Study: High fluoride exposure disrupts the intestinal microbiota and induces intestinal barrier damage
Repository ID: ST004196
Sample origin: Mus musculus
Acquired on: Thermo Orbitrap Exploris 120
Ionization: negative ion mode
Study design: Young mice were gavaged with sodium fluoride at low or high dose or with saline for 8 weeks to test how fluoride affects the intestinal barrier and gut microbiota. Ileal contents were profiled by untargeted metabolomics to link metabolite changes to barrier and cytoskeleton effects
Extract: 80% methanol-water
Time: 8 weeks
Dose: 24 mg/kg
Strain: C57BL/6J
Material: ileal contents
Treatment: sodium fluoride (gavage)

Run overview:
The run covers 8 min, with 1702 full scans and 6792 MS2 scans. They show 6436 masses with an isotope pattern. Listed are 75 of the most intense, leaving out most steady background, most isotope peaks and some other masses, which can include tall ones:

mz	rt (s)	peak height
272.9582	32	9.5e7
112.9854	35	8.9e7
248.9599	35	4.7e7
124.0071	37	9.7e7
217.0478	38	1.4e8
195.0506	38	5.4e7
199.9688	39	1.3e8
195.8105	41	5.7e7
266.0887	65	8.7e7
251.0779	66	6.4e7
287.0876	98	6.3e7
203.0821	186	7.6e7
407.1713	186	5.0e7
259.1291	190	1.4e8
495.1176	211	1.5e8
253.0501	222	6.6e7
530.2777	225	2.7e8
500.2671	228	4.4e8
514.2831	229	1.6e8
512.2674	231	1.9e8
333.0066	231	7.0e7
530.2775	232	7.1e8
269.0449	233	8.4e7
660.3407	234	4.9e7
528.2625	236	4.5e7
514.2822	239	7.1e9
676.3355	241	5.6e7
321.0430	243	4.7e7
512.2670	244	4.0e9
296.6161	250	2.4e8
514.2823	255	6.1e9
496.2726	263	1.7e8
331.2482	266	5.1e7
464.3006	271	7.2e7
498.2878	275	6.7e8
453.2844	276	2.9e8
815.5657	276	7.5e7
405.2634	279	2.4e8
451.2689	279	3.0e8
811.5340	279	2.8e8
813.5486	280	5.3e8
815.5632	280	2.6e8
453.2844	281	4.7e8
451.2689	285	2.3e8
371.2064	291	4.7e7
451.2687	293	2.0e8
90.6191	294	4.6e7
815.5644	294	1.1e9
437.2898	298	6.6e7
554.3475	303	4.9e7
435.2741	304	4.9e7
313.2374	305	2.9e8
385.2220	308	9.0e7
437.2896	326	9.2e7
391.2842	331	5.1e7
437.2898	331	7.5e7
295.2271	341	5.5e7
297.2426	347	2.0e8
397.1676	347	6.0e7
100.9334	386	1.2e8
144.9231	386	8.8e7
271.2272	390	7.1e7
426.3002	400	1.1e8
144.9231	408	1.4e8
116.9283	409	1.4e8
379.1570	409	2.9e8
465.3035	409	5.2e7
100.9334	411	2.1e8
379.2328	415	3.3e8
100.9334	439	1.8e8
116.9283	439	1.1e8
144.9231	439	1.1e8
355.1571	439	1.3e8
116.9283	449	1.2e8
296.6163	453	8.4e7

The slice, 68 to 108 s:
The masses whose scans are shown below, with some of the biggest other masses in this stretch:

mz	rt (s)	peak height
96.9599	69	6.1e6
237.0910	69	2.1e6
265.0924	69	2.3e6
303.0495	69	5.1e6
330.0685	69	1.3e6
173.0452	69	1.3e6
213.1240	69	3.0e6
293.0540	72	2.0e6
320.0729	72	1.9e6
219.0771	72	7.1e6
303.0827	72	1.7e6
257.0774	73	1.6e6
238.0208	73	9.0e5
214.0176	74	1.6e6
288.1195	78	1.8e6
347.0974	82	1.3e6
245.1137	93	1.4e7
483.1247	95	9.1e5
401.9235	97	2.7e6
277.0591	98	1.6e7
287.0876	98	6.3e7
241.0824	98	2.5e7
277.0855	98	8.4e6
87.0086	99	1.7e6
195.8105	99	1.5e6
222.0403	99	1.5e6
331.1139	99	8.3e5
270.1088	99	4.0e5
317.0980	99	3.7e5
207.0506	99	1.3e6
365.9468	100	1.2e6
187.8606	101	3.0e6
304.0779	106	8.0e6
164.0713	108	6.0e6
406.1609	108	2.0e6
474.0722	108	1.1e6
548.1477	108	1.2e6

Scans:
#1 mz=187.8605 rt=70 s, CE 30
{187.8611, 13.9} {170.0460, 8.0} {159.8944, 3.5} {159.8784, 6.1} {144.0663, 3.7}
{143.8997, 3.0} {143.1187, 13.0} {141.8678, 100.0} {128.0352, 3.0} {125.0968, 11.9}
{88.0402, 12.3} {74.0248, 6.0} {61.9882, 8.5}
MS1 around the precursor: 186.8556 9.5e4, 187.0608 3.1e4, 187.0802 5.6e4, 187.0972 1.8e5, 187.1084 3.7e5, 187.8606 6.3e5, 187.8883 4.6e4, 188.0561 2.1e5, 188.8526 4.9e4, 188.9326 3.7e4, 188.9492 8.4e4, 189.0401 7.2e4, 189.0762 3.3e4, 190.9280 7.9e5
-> Likely inorganic or metal-containing ion. The spectrum may be mixed.

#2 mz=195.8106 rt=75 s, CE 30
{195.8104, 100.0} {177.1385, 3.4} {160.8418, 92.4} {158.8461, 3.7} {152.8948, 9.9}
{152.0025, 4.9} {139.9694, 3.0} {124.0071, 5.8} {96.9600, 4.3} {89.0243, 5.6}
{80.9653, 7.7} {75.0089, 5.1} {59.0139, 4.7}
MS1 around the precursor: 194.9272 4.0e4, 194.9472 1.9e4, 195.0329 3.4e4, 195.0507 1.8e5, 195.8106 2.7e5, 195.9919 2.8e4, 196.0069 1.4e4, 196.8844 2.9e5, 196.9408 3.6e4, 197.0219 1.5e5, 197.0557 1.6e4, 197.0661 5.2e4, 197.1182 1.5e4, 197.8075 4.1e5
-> Likely inorganic or metal-containing ion. A better scan would help confirm this.

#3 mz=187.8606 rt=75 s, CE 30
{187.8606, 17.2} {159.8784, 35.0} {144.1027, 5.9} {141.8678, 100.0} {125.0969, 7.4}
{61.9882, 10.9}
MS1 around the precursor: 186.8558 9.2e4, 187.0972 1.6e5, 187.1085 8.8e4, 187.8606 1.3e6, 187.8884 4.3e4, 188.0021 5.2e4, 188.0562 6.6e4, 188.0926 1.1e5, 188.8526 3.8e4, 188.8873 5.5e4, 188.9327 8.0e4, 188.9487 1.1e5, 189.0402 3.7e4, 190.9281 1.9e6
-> Likely inorganic or metal-containing ion.

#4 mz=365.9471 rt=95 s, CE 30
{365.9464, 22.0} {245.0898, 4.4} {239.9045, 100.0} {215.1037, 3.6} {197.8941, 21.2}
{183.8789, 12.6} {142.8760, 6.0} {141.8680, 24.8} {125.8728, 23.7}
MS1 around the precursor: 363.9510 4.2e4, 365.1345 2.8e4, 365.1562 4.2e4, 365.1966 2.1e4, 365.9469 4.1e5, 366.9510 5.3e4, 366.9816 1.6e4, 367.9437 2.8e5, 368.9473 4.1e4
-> Likely inorganic or metal-containing ion.

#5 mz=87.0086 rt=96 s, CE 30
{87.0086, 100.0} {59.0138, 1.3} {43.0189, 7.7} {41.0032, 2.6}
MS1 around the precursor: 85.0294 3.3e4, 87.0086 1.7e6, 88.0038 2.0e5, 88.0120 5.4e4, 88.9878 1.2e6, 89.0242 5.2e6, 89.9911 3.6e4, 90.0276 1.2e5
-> Peaks explained: 43.0189 C2H3O-, 41.0032 C2HO-. The ion is C3H3O3-.

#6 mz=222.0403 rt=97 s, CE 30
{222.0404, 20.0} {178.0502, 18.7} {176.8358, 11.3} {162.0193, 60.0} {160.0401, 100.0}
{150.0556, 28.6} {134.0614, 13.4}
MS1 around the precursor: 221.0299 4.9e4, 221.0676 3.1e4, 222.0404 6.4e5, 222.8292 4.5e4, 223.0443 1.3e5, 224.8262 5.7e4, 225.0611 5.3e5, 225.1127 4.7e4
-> Peaks explained: 178.0502 C9H8NO3-, 160.0401 C9H6NO2-, 150.0556 C8H8NO2-, 134.0614 C8H8NO-. The ion is C10H8NO5-. Class: Indoles and derivatives.

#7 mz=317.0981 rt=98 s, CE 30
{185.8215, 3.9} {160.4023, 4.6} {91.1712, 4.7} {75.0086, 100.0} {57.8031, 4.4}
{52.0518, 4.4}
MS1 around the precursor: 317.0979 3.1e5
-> The ion is C12H17N2O8-. A better scan would help confirm this.

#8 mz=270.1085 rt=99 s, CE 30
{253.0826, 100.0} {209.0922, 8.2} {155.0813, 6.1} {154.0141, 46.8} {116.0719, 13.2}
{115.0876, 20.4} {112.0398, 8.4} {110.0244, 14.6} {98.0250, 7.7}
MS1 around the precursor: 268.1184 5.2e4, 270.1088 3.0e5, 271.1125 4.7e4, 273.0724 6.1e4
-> Peaks explained: 253.0826 C11H13N2O5-, 154.0141 C6H4NO4-, 116.0719 C5H10NO2-, 115.0876 C5H11N2O-, 112.0398 C5H6NO2-, 110.0244 C5H4NO2-. Ion formula probably C11H16N3O5-. Class: Carboxylic acids and derivatives.

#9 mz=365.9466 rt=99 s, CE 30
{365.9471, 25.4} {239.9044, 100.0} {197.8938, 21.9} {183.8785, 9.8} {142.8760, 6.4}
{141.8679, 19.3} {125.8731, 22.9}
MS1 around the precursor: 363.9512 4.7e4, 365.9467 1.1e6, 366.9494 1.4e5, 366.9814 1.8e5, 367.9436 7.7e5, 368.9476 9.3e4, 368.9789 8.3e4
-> Likely inorganic or metal-containing ion.

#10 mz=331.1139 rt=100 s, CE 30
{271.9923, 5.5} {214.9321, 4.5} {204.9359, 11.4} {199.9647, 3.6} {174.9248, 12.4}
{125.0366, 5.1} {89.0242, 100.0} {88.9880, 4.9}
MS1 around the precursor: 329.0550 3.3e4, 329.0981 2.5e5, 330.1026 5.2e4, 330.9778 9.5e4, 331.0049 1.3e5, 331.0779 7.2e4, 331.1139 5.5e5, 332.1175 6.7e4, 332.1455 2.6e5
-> Ion formula probably C13H19N2O8-. A better scan would help confirm this.

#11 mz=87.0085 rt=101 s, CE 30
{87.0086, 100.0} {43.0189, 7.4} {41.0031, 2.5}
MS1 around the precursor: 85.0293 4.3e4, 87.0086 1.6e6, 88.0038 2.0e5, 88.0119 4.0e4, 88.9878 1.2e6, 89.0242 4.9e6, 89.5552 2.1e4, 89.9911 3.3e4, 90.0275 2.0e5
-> Losses from the precursor: CO2 to 43.0189, CH2O2 to 41.0031. Fragments: 43.0189 C2H3O-, 41.0031 C2HO-. The ion is C3H3O3-.

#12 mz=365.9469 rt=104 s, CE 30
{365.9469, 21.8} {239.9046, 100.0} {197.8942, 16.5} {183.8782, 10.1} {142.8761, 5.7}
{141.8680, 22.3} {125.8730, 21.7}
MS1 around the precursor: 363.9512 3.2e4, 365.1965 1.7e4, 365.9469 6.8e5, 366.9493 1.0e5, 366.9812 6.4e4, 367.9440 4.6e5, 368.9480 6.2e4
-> Likely inorganic or metal-containing ion.

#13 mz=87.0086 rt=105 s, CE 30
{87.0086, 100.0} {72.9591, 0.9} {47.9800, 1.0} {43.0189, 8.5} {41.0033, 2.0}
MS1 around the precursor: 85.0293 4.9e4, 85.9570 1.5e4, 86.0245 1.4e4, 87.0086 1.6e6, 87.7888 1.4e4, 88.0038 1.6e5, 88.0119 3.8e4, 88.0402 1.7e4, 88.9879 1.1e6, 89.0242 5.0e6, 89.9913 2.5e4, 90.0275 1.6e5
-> Fragment formulas: 43.0189 C2H3O-, 41.0033 C2HO-. The ion is C3H3O3-.

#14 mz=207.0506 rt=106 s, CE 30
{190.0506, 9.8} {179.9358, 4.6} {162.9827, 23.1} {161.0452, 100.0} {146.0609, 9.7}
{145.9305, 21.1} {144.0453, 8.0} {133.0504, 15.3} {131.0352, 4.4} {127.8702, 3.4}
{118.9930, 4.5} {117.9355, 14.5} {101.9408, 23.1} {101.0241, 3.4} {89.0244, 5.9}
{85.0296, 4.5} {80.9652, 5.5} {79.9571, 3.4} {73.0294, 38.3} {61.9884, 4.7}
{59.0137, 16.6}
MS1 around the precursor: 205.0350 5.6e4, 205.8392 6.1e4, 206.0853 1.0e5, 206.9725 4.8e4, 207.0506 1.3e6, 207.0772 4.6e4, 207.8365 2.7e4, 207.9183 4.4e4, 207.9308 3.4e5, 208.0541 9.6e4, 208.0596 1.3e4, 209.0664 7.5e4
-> Fragments: 161.0452 C6H9O5-, 73.0294 C3H5O2-. The ion is C7H11O7-.

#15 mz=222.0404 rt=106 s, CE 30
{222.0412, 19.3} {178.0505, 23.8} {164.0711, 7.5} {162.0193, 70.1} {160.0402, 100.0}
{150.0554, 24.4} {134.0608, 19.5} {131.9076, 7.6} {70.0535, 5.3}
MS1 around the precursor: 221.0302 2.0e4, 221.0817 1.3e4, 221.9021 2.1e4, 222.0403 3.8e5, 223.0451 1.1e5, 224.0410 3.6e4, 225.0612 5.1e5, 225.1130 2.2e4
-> Fragments: 178.0505 C9H8NO3-, 160.0402 C9H6NO2-, 150.0554 C8H8NO2-, 134.0608 C8H8NO-. The ion is C10H8NO5-. Class: Indoles and derivatives.

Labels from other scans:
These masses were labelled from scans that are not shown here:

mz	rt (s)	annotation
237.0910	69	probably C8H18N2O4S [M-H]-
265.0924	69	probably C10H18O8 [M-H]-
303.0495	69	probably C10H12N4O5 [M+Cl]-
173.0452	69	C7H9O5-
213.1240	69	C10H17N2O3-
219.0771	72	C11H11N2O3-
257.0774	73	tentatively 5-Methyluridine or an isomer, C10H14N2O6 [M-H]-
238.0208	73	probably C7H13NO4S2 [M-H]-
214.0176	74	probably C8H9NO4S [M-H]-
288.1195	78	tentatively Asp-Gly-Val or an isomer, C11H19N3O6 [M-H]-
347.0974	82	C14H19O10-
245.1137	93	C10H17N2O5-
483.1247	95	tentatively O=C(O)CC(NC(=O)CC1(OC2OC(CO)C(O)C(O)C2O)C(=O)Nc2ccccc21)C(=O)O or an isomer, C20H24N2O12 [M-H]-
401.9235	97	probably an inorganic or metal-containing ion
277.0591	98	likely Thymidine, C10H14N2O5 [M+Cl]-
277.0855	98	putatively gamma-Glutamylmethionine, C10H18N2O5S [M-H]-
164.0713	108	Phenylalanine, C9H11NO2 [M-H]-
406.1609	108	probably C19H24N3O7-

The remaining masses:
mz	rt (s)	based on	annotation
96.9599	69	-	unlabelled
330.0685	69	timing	probably [M+NO3]- of the molecule that gives 303.0495 (C10H12N4O5)
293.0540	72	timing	probably [M+Cl]- of the molecule that gives 257.0774 (tentatively 5-Methyluridine or an isomer)
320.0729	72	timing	probably [M+NO3]- of the molecule that gives 257.0774 (tentatively 5-Methyluridine or an isomer)
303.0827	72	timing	probably [M+HCOO]- of the molecule that gives 257.0774 (tentatively 5-Methyluridine or an isomer)
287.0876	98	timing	probably [M+HCOO]- of the molecule that gives 277.0591 (likely Thymidine)
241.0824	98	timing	probably [M-H]- of the molecule that gives 277.0591 (likely Thymidine)
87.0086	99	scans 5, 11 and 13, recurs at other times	C3H3O3- (perhaps background, or a peak's tail)
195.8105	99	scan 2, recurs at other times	probably an inorganic or metal-containing ion (perhaps background, or a peak's tail)
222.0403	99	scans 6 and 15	C10H8NO5-
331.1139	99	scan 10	tentatively C13H19N2O8-
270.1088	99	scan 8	tentatively C11H16N3O5-
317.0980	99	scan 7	probably C12H17N2O8-
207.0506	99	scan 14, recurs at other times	C7H11O7- (perhaps background, or a peak's tail)
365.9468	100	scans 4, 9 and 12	probably an inorganic or metal-containing ion
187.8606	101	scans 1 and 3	probably an inorganic or metal-containing ion
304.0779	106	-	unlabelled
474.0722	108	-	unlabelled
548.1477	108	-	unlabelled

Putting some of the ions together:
- At 69 s, 2 masses probably come from one molecule, C10H12N4O5: 303.0495 [M+Cl]- and 330.0685 [M+NO3]-.
- At 73 s, 4 masses probably come from one molecule, tentatively 5-Methyluridine or an isomer (C10H14N2O6): 257.0774 [M-H]-, 303.0827 [M+HCOO]-, 293.0540 [M+Cl]- and 320.0729 [M+NO3]-.
- At 98 s, 3 masses probably come from one molecule, likely Thymidine (C10H14N2O5): 277.0591 [M+Cl]-, 241.0824 [M-H]- and 287.0876 [M+HCOO]-.